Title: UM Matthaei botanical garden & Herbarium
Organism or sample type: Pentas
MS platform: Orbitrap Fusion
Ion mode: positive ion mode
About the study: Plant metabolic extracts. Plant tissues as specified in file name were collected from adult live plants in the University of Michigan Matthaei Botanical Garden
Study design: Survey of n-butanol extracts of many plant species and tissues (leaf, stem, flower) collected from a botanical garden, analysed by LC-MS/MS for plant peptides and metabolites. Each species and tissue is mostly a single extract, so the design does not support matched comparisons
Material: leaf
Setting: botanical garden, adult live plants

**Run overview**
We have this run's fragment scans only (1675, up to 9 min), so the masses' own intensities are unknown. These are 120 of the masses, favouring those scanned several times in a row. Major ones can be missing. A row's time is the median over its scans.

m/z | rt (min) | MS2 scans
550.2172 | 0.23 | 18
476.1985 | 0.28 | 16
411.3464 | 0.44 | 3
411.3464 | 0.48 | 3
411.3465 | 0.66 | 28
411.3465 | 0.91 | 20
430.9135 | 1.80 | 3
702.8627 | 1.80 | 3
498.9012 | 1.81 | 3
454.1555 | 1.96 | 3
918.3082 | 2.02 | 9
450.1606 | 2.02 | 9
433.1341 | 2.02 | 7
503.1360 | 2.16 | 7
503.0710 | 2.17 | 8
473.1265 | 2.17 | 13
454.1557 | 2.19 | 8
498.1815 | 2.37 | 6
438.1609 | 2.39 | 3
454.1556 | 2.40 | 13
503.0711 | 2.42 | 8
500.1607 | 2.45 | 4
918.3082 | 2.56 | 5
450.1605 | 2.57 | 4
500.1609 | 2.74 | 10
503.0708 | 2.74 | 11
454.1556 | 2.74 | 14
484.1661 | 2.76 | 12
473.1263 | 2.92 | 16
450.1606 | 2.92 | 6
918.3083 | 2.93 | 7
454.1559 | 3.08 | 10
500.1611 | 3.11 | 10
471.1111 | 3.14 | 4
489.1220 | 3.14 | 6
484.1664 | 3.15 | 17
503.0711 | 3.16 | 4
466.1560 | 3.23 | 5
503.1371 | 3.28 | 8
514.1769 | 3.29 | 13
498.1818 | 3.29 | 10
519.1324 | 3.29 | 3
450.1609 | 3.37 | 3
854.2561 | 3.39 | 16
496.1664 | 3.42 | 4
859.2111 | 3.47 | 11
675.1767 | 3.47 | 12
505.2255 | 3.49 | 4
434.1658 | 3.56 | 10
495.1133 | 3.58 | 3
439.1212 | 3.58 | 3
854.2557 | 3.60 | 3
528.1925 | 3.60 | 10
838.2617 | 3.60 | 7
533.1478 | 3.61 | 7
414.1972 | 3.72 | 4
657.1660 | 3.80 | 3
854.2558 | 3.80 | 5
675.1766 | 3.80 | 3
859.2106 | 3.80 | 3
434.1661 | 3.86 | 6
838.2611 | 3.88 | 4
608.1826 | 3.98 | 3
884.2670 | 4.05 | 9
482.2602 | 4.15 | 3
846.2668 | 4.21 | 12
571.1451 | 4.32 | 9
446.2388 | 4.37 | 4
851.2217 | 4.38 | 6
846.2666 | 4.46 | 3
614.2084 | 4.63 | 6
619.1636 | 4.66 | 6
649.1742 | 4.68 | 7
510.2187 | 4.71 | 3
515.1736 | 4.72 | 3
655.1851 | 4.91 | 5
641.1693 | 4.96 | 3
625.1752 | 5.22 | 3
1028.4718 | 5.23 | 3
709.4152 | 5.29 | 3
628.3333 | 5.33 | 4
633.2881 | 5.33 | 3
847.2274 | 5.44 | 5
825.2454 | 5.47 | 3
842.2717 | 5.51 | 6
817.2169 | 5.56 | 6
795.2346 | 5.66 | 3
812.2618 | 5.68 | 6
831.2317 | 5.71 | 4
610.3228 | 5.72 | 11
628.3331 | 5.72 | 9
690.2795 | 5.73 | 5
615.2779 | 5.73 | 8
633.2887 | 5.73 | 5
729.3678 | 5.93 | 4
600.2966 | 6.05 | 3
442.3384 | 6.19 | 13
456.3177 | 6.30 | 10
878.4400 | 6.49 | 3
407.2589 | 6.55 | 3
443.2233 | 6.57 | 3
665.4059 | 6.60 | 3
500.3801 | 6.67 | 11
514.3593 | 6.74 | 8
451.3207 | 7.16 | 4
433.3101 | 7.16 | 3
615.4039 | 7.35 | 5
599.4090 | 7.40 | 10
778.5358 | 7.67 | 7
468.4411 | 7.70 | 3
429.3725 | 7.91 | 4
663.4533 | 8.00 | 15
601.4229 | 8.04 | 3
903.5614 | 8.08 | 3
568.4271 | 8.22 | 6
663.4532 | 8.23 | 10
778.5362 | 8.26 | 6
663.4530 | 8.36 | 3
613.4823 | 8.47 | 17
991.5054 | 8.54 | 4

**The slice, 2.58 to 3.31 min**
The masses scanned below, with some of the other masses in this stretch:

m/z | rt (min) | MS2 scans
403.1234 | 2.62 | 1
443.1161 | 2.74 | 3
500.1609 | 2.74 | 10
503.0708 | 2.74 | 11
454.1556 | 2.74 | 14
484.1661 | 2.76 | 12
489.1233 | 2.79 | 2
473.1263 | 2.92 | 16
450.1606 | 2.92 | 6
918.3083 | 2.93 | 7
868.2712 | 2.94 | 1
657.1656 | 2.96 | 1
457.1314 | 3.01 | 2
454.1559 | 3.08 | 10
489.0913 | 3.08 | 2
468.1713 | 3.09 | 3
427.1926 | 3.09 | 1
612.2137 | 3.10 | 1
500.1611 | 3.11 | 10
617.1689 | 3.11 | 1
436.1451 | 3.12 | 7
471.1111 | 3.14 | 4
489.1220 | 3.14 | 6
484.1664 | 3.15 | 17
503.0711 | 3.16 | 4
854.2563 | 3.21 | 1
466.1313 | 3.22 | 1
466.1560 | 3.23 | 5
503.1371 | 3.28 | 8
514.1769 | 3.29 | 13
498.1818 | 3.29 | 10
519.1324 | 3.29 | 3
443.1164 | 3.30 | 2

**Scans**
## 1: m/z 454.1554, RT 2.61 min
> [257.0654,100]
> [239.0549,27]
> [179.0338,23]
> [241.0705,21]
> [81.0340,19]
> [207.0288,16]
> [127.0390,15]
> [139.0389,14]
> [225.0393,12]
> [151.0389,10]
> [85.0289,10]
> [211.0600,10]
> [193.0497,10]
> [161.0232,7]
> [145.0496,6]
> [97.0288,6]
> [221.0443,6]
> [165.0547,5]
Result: Ion C17H28NO13+, likely [M+NH4]+ of C17H24O13; structure open. Estimated probability 0.99.
Peak formulas, by exact mass:
  257.0654 C11H13O7+
  241.0705 C11H13O6+
  239.0549 C11H11O6+
  225.0393 C10H9O6+
  221.0443 C11H9O5+
  211.0600 C10H11O5+
  207.0288 C10H7O5+
  193.0497 C10H9O4+
  179.0338 C9H7O4+
  165.0547 C9H9O3+
  161.0232 C9H5O3+
  151.0389 C8H7O3+
  145.0496 C6H9O4+
  139.0389 C7H7O3+
  127.0390 C6H7O3+
  97.0288 C5H5O2+
  85.0289 C4H5O2+
  81.0340 C5H5O+
Candidates for C17H24O13 [M+NH4]+, with the chance of each:
  0.16 COC(=O)C1=COC(OC2OC(CO)C(O)C(O)C2O)C2C1C1OC1C2(O)C(O)O
  0.84 not listed

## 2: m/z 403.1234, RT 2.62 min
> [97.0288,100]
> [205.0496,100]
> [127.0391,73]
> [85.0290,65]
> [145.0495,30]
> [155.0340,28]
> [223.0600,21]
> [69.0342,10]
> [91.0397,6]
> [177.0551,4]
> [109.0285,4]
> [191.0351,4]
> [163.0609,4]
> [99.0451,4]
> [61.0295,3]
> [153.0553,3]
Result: Tentative composition C17H23O11+. Estimated probability 0.62.
Peak formulas, by exact mass:
  223.0600 C11H11O5+
  205.0496 C11H9O4+
  177.0551 C10H9O3+
  155.0340 C7H7O4+
  145.0495 C6H9O4+
  127.0391 C6H7O3+
  109.0285 C6H5O2+
  97.0288 C5H5O2+
  91.0397 C3H7O3+
  85.0290 C4H5O2+
  69.0342 C4H5O+

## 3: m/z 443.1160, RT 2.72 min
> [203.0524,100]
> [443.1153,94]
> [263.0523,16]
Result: Tentative composition C17H24NaO12+. Estimated probability 0.81.
Peak formulas, by exact mass:
  443.1153 precursor
  263.0523 C11H12NaO6+
  203.0524 C6H12NaO6+

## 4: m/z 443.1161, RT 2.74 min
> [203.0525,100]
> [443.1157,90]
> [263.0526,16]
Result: Tentative composition C17H24NaO12+. Estimated probability 0.81.
Peak formulas, by exact mass:
  443.1157 precursor
  263.0526 C11H12NaO6+
  203.0525 C6H12NaO6+

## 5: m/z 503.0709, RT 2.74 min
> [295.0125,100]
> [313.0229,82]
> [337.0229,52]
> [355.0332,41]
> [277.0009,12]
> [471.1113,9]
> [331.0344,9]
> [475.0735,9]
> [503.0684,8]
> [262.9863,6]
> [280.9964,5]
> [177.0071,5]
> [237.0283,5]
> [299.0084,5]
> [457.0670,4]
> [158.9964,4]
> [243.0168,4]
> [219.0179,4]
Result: Ranked ion formulas (unconfirmed): C16H23O16S+, score 0.36.

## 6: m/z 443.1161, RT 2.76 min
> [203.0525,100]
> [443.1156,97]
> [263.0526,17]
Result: Tentative composition C17H24NaO12+. Estimated probability 0.81.
Peak formulas, by exact mass:
  443.1156 precursor
  263.0526 C11H12NaO6+
  203.0525 C6H12NaO6+

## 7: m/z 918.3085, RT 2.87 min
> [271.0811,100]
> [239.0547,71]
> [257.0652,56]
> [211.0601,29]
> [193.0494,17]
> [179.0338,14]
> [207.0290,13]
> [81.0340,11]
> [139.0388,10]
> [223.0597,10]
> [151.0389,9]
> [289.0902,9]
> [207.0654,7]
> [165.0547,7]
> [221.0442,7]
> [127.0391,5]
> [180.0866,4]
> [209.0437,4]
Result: Ion C36H56NO26+, likely [2M+NH4]+ of C18H26O13; structure open. This ion alone may not settle the call. Estimated probability 0.89.
Peak formulas, by exact mass:
  271.0811 C12H15O7+
  257.0652 C11H13O7+
  239.0547 C11H11O6+
  223.0597 C11H11O5+
  221.0442 C11H9O5+
  211.0601 C10H11O5+
  207.0654 C11H11O4+
  207.0290 C10H7O5+
  193.0494 C10H9O4+
  179.0338 C9H7O4+
  165.0547 C9H9O3+
  151.0389 C8H7O3+
  139.0388 C7H7O3+
  127.0391 C6H7O3+
  81.0340 C5H5O+

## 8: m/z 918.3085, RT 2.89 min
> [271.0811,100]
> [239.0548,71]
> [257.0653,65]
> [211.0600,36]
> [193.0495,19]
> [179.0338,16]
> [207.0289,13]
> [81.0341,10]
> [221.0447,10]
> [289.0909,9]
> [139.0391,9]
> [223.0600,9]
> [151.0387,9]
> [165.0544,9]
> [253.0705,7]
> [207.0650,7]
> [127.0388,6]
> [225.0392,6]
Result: Ion C36H56NO26+, likely [2M+NH4]+ of C18H26O13; structure open. This ion alone may not settle the call. Estimated probability 0.89.
Peak formulas, by exact mass:
  289.0909 C12H17O8+
  271.0811 C12H15O7+
  257.0653 C11H13O7+
  253.0705 C12H13O6+
  239.0548 C11H11O6+
  225.0392 C10H9O6+
  223.0600 C11H11O5+
  221.0447 C11H9O5+
  211.0600 C10H11O5+
  207.0650 C11H11O4+
  207.0289 C10H7O5+
  193.0495 C10H9O4+
  179.0338 C9H7O4+
  165.0544 C9H9O3+
  151.0387 C8H7O3+
  139.0391 C7H7O3+
  127.0388 C6H7O3+
  81.0341 C5H5O+

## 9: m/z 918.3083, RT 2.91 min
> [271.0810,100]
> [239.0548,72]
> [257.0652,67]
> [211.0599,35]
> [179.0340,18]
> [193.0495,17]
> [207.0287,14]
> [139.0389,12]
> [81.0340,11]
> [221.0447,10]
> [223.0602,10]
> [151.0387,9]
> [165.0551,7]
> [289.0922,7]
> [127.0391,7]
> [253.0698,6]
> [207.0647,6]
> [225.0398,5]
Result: Ion C36H56NO26+, likely [2M+NH4]+ of C18H26O13; structure open. This ion alone may not settle the call. Estimated probability 0.89.
Peak formulas, by exact mass:
  289.0922 C12H17O8+
  271.0810 C12H15O7+
  257.0652 C11H13O7+
  253.0698 C12H13O6+
  239.0548 C11H11O6+
  225.0398 C10H9O6+
  223.0602 C11H11O5+
  221.0447 C11H9O5+
  211.0599 C10H11O5+
  207.0647 C11H11O4+
  207.0287 C10H7O5+
  193.0495 C10H9O4+
  179.0340 C9H7O4+
  165.0551 C9H9O3+
  151.0387 C8H7O3+
  139.0389 C7H7O3+
  127.0391 C6H7O3+
  81.0340 C5H5O+

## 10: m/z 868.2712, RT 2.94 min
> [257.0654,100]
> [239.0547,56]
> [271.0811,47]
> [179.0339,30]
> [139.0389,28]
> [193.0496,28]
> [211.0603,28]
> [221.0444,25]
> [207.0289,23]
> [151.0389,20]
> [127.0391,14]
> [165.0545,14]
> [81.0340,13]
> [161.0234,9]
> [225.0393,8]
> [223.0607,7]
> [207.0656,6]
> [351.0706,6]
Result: By mass alone: 81.0340 C5H5O+.

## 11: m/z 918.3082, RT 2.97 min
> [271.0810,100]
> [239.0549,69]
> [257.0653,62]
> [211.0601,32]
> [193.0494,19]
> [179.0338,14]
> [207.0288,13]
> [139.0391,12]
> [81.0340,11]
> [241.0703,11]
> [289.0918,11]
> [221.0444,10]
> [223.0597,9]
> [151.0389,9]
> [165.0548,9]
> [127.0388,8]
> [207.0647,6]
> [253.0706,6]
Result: Ion C36H56NO26+, likely [2M+NH4]+ of C18H26O13; structure open. This ion alone may not settle the call. Estimated probability 0.82.
Peak formulas, by exact mass:
  289.0918 C12H17O8+
  271.0810 C12H15O7+
  257.0653 C11H13O7+
  253.0706 C12H13O6+
  241.0703 C11H13O6+
  239.0549 C11H11O6+
  223.0597 C11H11O5+
  221.0444 C11H9O5+
  211.0601 C10H11O5+
  207.0647 C11H11O4+
  207.0288 C10H7O5+
  193.0494 C10H9O4+
  179.0338 C9H7O4+
  165.0548 C9H9O3+
  151.0389 C8H7O3+
  139.0391 C7H7O3+
  127.0388 C6H7O3+
  81.0340 C5H5O+

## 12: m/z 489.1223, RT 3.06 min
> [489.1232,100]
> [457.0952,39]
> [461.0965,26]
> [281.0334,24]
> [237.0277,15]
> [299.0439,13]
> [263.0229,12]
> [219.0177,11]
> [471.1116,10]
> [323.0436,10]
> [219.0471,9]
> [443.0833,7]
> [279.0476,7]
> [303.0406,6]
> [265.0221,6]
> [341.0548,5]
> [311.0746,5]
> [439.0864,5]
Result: The ion is C18H26NaO14+. This scan alone may not settle the call.

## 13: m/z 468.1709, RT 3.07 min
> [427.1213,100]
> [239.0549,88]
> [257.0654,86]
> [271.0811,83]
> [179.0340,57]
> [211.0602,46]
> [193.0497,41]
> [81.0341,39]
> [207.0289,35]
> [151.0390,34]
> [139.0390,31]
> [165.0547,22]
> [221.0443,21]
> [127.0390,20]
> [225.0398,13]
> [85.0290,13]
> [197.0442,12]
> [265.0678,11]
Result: Ion C18H30NO13+, likely [M+NH4]+ of C18H26O13; structure open. Estimated probability 0.98.
Peak formulas, by exact mass:
  271.0811 C12H15O7+
  257.0654 C11H13O7+
  239.0549 C11H11O6+
  225.0398 C10H9O6+
  221.0443 C11H9O5+
  211.0602 C10H11O5+
  207.0289 C10H7O5+
  197.0442 C9H9O5+
  193.0497 C10H9O4+
  179.0340 C9H7O4+
  165.0547 C9H9O3+
  151.0390 C8H7O3+
  139.0390 C7H7O3+
  127.0390 C6H7O3+
  85.0290 C4H5O2+
  81.0341 C5H5O+
Candidates for C18H26O13 [M+NH4]+, with the chance of each:
  0.20 COC(=O)C1=COC(OC2OC(CO)C(O)C(O)C2O)C2C1C1OC1C2(O)C(O)OC
  0.80 not listed

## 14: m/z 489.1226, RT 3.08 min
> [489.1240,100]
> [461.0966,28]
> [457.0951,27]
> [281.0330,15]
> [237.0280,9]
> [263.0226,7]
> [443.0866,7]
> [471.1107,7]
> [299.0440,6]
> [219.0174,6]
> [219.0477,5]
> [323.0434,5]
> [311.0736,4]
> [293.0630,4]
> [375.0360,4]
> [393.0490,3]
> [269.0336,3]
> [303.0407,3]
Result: The ion is C18H26NaO14+. This scan alone may not settle the call.

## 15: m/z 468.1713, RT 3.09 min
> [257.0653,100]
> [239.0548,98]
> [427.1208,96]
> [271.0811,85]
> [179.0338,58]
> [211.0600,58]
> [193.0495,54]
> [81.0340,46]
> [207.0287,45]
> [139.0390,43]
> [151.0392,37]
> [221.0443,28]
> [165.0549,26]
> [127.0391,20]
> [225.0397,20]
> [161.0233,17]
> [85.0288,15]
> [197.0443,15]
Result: Ion C18H30NO13+, likely [M+NH4]+ of C18H26O13; structure open. Estimated probability 0.99.
Peak formulas, by exact mass:
  271.0811 C12H15O7+
  257.0653 C11H13O7+
  239.0548 C11H11O6+
  225.0397 C10H9O6+
  221.0443 C11H9O5+
  211.0600 C10H11O5+
  207.0287 C10H7O5+
  197.0443 C9H9O5+
  193.0495 C10H9O4+
  179.0338 C9H7O4+
  165.0549 C9H9O3+
  161.0233 C9H5O3+
  151.0392 C8H7O3+
  139.0390 C7H7O3+
  127.0391 C6H7O3+
  85.0288 C4H5O2+
  81.0340 C5H5O+
Candidates for C18H26O13 [M+NH4]+, with the chance of each:
  0.20 COC(=O)C1=COC(OC2OC(CO)C(O)C(O)C2O)C2C1C1OC1C2(O)C(O)OC
  0.80 not listed

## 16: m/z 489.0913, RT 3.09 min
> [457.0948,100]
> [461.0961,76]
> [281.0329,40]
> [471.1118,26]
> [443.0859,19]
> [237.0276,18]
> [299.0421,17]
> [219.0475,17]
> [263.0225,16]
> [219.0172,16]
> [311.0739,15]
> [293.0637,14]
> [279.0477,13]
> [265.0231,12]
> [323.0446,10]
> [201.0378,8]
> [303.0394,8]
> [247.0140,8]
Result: Neutral losses: CO to 461.0961, CH2O2 to 443.0859.

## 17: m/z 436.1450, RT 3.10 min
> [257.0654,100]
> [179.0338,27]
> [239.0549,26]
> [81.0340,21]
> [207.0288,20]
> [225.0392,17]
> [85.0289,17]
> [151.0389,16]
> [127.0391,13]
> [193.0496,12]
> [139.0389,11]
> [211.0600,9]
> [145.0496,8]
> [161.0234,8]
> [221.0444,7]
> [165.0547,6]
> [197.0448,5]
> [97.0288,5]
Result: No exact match. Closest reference: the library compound, COC(=O)C1=COC(OC2OC(CO)C(O)C(O)C2O)C2C(C)CC(=O)C12O ([M+NH4]+ 422.1657), shifted by +13.9793 (+O -H2). So [M+NH4]+ of C17H22O12. The scaffold is a hypothesis.
Peak formulas, by exact mass:
  257.0654 C11H13O7+
  239.0549 C11H11O6+
  225.0392 C10H9O6+
  221.0444 C11H9O5+
  211.0600 C10H11O5+
  207.0288 C10H7O5+
  193.0496 C10H9O4+
  179.0338 C9H7O4+
  165.0547 C9H9O3+
  161.0234 C9H5O3+
  151.0389 C8H7O3+
  145.0496 C6H9O4+
  127.0391 C6H7O3+
  97.0288 C5H5O2+
  85.0289 C4H5O2+
  81.0340 C5H5O+

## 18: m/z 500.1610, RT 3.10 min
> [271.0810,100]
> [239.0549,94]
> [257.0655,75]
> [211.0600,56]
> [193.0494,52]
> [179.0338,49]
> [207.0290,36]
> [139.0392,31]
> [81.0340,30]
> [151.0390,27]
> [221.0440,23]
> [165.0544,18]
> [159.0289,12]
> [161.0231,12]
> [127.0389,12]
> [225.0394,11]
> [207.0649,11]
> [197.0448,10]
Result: The ion is C18H30NO15+. Estimated probability 0.96.
Peak formulas, by exact mass:
  271.0810 C12H15O7+
  257.0655 C11H13O7+
  239.0549 C11H11O6+
  225.0394 C10H9O6+
  221.0440 C11H9O5+
  211.0600 C10H11O5+
  207.0649 C11H11O4+
  207.0290 C10H7O5+
  197.0448 C9H9O5+
  193.0494 C10H9O4+
  179.0338 C9H7O4+
  165.0544 C9H9O3+
  161.0231 C9H5O3+
  159.0289 C6H7O5+
  151.0390 C8H7O3+
  139.0392 C7H7O3+
  127.0389 C6H7O3+
  81.0340 C5H5O+

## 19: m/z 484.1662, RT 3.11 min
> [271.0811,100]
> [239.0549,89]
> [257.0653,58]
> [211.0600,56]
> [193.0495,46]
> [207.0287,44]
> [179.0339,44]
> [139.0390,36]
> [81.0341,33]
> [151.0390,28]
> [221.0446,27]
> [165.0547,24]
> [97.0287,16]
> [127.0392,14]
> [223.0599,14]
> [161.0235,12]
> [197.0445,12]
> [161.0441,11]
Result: The ion is C18H30NO14+. Estimated probability 0.97.
Peak formulas, by exact mass:
  271.0811 C12H15O7+
  257.0653 C11H13O7+
  239.0549 C11H11O6+
  223.0599 C11H11O5+
  221.0446 C11H9O5+
  211.0600 C10H11O5+
  207.0287 C10H7O5+
  197.0445 C9H9O5+
  193.0495 C10H9O4+
  179.0339 C9H7O4+
  165.0547 C9H9O3+
  161.0441 C6H9O5+
  161.0235 C9H5O3+
  151.0390 C8H7O3+
  139.0390 C7H7O3+
  127.0392 C6H7O3+
  97.0287 C5H5O2+
  81.0341 C5H5O+

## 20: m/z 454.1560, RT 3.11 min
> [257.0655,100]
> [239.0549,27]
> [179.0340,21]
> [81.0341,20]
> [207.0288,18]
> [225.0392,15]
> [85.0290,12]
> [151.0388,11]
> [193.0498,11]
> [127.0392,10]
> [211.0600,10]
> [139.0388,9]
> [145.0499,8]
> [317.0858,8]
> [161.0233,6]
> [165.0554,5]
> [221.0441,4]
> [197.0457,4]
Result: Ion C17H28NO13+, likely [M+NH4]+ of C17H24O13; structure open. Estimated probability 0.98. Likely class: Prenol lipids.
Peak formulas, by exact mass:
  317.0858 C13H17O9+
  257.0655 C11H13O7+
  239.0549 C11H11O6+
  225.0392 C10H9O6+
  221.0441 C11H9O5+
  211.0600 C10H11O5+
  207.0288 C10H7O5+
  197.0457 C9H9O5+
  193.0498 C10H9O4+
  179.0340 C9H7O4+
  165.0554 C9H9O3+
  161.0233 C9H5O3+
  151.0388 C8H7O3+
  145.0499 C6H9O4+
  139.0388 C7H7O3+
  127.0392 C6H7O3+
  85.0290 C4H5O2+
  81.0341 C5H5O+

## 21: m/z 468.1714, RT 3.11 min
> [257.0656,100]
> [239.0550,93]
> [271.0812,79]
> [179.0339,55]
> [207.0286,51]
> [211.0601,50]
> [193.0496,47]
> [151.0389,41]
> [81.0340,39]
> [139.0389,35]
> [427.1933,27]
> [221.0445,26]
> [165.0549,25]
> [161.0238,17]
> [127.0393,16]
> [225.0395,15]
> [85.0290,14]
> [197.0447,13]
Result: The ion is C18H30NO13+. Estimated probability 1.00.
Peak formulas, by exact mass:
  271.0812 C12H15O7+
  257.0656 C11H13O7+
  239.0550 C11H11O6+
  225.0395 C10H9O6+
  221.0445 C11H9O5+
  211.0601 C10H11O5+
  207.0286 C10H7O5+
  197.0447 C9H9O5+
  193.0496 C10H9O4+
  179.0339 C9H7O4+
  165.0549 C9H9O3+
  161.0238 C9H5O3+
  151.0389 C8H7O3+
  139.0389 C7H7O3+
  127.0393 C6H7O3+
  85.0290 C4H5O2+
  81.0340 C5H5O+

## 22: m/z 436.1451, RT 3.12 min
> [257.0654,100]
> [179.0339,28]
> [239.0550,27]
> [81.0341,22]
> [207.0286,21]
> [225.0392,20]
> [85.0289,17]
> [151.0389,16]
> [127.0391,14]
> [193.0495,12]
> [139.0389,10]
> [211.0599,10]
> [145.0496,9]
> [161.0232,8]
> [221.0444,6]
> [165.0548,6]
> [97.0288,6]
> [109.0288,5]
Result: Level 3: related to the [M+NH4]+ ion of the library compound, COC(=O)C1=COC(OC2OC(CO)C(O)C(O)C2O)C2C(C)CC(=O)C12O, with +O -H2 (+13.9793 Da). So [M+NH4]+ of C17H22O12. The link is tentative.
Peak formulas, by exact mass:
  257.0654 C11H13O7+
  239.0550 C11H11O6+
  225.0392 C10H9O6+
  221.0444 C11H9O5+
  211.0599 C10H11O5+
  207.0286 C10H7O5+
  193.0495 C10H9O4+
  179.0339 C9H7O4+
  165.0548 C9H9O3+
  161.0232 C9H5O3+
  151.0389 C8H7O3+
  145.0496 C6H9O4+
  127.0391 C6H7O3+
  109.0288 C6H5O2+
  97.0288 C5H5O2+
  85.0289 C4H5O2+
  81.0341 C5H5O+

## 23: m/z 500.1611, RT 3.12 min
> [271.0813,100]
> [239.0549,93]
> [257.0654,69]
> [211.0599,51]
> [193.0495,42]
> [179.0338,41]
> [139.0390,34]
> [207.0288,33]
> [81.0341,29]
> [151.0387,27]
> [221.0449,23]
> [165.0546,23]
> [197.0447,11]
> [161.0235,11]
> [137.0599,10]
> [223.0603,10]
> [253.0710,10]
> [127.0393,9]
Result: The ion is C18H30NO15+. Estimated probability 0.96.
Peak formulas, by exact mass:
  271.0813 C12H15O7+
  257.0654 C11H13O7+
  253.0710 C12H13O6+
  239.0549 C11H11O6+
  223.0603 C11H11O5+
  221.0449 C11H9O5+
  211.0599 C10H11O5+
  207.0288 C10H7O5+
  197.0447 C9H9O5+
  193.0495 C10H9O4+
  179.0338 C9H7O4+
  165.0546 C9H9O3+
  161.0235 C9H5O3+
  151.0387 C8H7O3+
  139.0390 C7H7O3+
  137.0599 C8H9O2+
  127.0393 C6H7O3+
  81.0341 C5H5O+

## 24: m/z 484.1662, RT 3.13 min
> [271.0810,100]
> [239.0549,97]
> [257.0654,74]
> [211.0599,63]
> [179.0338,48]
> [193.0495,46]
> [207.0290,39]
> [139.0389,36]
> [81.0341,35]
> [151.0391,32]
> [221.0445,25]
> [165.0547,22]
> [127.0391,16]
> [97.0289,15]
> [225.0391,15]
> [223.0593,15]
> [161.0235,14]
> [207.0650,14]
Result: The ion is C18H30NO14+. Estimated probability 0.97.
Peak formulas, by exact mass:
  271.0810 C12H15O7+
  257.0654 C11H13O7+
  239.0549 C11H11O6+
  225.0391 C10H9O6+
  223.0593 C11H11O5+
  221.0445 C11H9O5+
  211.0599 C10H11O5+
  207.0650 C11H11O4+
  207.0290 C10H7O5+
  193.0495 C10H9O4+
  179.0338 C9H7O4+
  165.0547 C9H9O3+
  161.0235 C9H5O3+
  151.0391 C8H7O3+
  139.0389 C7H7O3+
  127.0391 C6H7O3+
  97.0289 C5H5O2+
  81.0341 C5H5O+

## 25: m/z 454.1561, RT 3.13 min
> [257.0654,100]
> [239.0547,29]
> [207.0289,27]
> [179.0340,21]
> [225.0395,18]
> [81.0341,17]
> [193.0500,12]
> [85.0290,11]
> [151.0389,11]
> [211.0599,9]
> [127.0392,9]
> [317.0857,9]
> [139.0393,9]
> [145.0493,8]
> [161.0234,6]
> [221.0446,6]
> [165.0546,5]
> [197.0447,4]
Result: Ion C17H28NO13+, likely [M+NH4]+ of C17H24O13; structure open. Estimated probability 0.98.
Peak formulas, by exact mass:
  317.0857 C13H17O9+
  257.0654 C11H13O7+
  239.0547 C11H11O6+
  225.0395 C10H9O6+
  221.0446 C11H9O5+
  211.0599 C10H11O5+
  207.0289 C10H7O5+
  197.0447 C9H9O5+
  193.0500 C10H9O4+
  179.0340 C9H7O4+
  165.0546 C9H9O3+
  161.0234 C9H5O3+
  151.0389 C8H7O3+
  145.0493 C6H9O4+
  139.0393 C7H7O3+
  127.0392 C6H7O3+
  85.0290 C4H5O2+
  81.0341 C5H5O+

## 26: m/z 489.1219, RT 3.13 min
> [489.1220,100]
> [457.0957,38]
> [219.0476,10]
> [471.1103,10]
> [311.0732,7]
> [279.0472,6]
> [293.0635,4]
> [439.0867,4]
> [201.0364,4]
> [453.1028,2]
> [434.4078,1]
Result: Ion C18H26NaO14+, likely [M+Na]+ of C18H26O14; structure open. Estimated probability 0.94.
Peak formulas, by exact mass:
  489.1220 precursor
  471.1103 C18H24NaO13+ (loss of H2O)
  457.0957 C17H22NaO13+ (loss of CH4O)
  311.0732 C12H16NaO8+
  293.0635 C12H14NaO7+
  279.0472 C11H12NaO7+
  219.0476 C6H12NaO7+
  201.0364 C6H10NaO6+

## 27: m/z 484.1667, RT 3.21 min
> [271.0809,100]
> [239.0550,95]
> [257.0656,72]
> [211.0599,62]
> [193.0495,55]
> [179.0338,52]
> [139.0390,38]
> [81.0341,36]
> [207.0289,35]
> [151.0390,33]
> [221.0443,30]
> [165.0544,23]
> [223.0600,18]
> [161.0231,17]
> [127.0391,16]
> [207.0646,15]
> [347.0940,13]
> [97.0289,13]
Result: Comes out with scan 26, and together they fit one molecule, C18H26O14, as [M+Na]+ there and [M+NH4]+ here. So this ion is probably C18H30NO14+.
Peak formulas, by exact mass:
  271.0809 C12H15O7+
  257.0656 C11H13O7+
  239.0550 C11H11O6+
  223.0600 C11H11O5+
  221.0443 C11H9O5+
  211.0599 C10H11O5+
  207.0646 C11H11O4+
  207.0289 C10H7O5+
  193.0495 C10H9O4+
  179.0338 C9H7O4+
  165.0544 C9H9O3+
  161.0231 C9H5O3+
  151.0390 C8H7O3+
  139.0390 C7H7O3+
  127.0391 C6H7O3+
  97.0289 C5H5O2+
  81.0341 C5H5O+

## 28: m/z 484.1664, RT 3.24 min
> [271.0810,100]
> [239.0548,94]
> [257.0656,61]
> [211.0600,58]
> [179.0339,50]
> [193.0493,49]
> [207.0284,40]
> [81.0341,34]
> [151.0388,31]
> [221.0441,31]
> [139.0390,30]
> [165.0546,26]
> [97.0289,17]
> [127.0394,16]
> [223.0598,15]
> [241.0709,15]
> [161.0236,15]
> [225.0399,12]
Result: Appears at about the same time as scan 26, and together they fit one molecule, C18H26O14, as [M+Na]+ there and [M+NH4]+ here. The ion is then C18H30NO14+.
Peak formulas, by exact mass:
  271.0810 C12H15O7+
  257.0656 C11H13O7+
  241.0709 C11H13O6+
  239.0548 C11H11O6+
  225.0399 C10H9O6+
  223.0598 C11H11O5+
  221.0441 C11H9O5+
  211.0600 C10H11O5+
  207.0284 C10H7O5+
  193.0493 C10H9O4+
  179.0339 C9H7O4+
  165.0546 C9H9O3+
  161.0236 C9H5O3+
  151.0388 C8H7O3+
  139.0390 C7H7O3+
  127.0394 C6H7O3+
  97.0289 C5H5O2+
  81.0341 C5H5O+

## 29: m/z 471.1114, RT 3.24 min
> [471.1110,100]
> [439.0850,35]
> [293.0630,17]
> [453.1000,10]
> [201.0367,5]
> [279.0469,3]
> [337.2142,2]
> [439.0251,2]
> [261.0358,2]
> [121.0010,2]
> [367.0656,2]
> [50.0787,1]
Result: Ion C18H24NaO13+, likely [M+Na]+ of C18H24O13; structure open. Estimated probability 0.96.
Peak formulas, by exact mass:
  471.1110 precursor
  453.1000 C18H22NaO12+ (loss of H2O)
  439.0850 C17H20NaO12+ (loss of CH4O)
  293.0630 C12H14NaO7+
  279.0469 C11H12NaO7+
  201.0367 C6H10NaO6+
Candidates for C18H24O13 [M+Na]+, with the chance of each:
  0.11 COC(=O)C1=COC(OC2OC(CO)C(=O)C(O)C2O)C2C(C(=O)OC)CC(O)C12O (in silico)
  0.89 not listed

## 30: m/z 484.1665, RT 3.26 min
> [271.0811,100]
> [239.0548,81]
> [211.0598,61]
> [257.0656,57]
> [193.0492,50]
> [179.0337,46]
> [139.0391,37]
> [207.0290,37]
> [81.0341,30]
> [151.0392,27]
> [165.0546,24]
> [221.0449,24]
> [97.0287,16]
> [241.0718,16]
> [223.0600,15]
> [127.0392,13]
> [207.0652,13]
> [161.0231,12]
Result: Comes out with scan 26, and together they fit one molecule, C18H26O14, as [M+Na]+ there and [M+NH4]+ here. So this ion is probably C18H30NO14+.
Peak formulas, by exact mass:
  271.0811 C12H15O7+
  257.0656 C11H13O7+
  241.0718 C11H13O6+
  239.0548 C11H11O6+
  223.0600 C11H11O5+
  221.0449 C11H9O5+
  211.0598 C10H11O5+
  207.0652 C11H11O4+
  207.0290 C10H7O5+
  193.0492 C10H9O4+
  179.0337 C9H7O4+
  165.0546 C9H9O3+
  161.0231 C9H5O3+
  151.0392 C8H7O3+
  139.0391 C7H7O3+
  127.0392 C6H7O3+
  97.0287 C5H5O2+
  81.0341 C5H5O+

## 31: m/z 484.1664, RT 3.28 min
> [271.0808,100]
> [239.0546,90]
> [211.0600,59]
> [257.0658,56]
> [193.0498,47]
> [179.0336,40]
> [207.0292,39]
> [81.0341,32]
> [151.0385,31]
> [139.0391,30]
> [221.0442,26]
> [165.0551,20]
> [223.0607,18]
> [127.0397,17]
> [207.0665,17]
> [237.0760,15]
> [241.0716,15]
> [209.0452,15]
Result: Appears at about the same time as scan 26, and together they fit one molecule, C18H26O14, as [M+Na]+ there and [M+NH4]+ here. That would make the ion C18H30NO14+.
Peak formulas, by exact mass:
  271.0808 C12H15O7+
  257.0658 C11H13O7+
  241.0716 C11H13O6+
  239.0546 C11H11O6+
  237.0760 C12H13O5+
  223.0607 C11H11O5+
  221.0442 C11H9O5+
  211.0600 C10H11O5+
  209.0452 C10H9O5+
  207.0665 C11H11O4+
  207.0292 C10H7O5+
  193.0498 C10H9O4+
  179.0336 C9H7O4+
  165.0551 C9H9O3+
  151.0385 C8H7O3+
  139.0391 C7H7O3+
  127.0397 C6H7O3+
  81.0341 C5H5O+

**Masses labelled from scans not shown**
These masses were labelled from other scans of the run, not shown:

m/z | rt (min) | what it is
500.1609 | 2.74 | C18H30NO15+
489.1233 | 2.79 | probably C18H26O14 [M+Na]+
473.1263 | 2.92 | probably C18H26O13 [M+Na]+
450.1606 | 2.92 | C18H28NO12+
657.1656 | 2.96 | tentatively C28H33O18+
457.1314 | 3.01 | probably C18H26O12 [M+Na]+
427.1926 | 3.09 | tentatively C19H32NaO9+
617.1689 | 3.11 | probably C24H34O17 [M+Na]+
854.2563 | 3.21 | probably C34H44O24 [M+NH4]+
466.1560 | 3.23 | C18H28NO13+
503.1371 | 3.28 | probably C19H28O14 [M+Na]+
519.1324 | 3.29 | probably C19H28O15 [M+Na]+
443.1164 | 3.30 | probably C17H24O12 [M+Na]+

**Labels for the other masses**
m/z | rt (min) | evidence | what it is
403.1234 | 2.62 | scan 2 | tentatively C17H23O11+
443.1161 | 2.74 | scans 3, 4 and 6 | tentatively C17H24NaO12+
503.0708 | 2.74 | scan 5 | not assigned
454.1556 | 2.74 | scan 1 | probably C17H24O13 [M+NH4]+
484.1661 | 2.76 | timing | probably [M+NH4]+ of the molecule that gives 489.1233 (C18H26O14)
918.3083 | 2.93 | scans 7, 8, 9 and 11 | probably C18H26O13 [2M+NH4]+
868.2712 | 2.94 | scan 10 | not assigned
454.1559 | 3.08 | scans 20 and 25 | probably C17H24O13 [M+NH4]+
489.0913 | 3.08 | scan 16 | not assigned
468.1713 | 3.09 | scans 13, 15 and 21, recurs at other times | probably C18H26O13 [M+NH4]+ (perhaps background, or a peak's tail)
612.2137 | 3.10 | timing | probably [M+NH4]+ of the molecule that gives 617.1689 (C24H34O17)
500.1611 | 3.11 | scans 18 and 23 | C18H30NO15+
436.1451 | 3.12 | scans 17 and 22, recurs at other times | probably C17H22O12 [M+NH4]+ (perhaps background, or a peak's tail)
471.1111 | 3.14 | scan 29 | probably C18H24O13 [M+Na]+
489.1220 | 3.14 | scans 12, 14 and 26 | probably C18H26O14 [M+Na]+
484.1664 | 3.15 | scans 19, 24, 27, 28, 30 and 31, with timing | probably [M+NH4]+ of the molecule that gives 489.1220 (C18H26O14)
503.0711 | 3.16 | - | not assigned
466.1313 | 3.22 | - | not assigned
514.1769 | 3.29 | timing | probably [M+NH4]+ of the molecule that gives 519.1324 (C19H28O15)
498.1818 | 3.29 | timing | probably [M+NH4]+ of the molecule that gives 503.1371 (C19H28O14)

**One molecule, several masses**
- At 2.79 min, 2 masses probably come from one molecule, C18H26O14: 489.1233 [M+Na]+ and 484.1661 [M+NH4]+.
- At 3.11 min, 2 masses probably come from one molecule, C24H34O17: 617.1689 [M+Na]+ and 612.2137 [M+NH4]+.
- At 3.14 min, 2 masses probably come from one molecule, C18H26O14: 489.1220 [M+Na]+ and 484.1664 [M+NH4]+.
- At 3.28 min, 2 masses probably come from one molecule, C19H28O14: 503.1371 [M+Na]+ and 498.1818 [M+NH4]+.
- At 3.29 min, 2 masses probably come from one molecule, C19H28O15: 519.1324 [M+Na]+ and 514.1769 [M+NH4]+.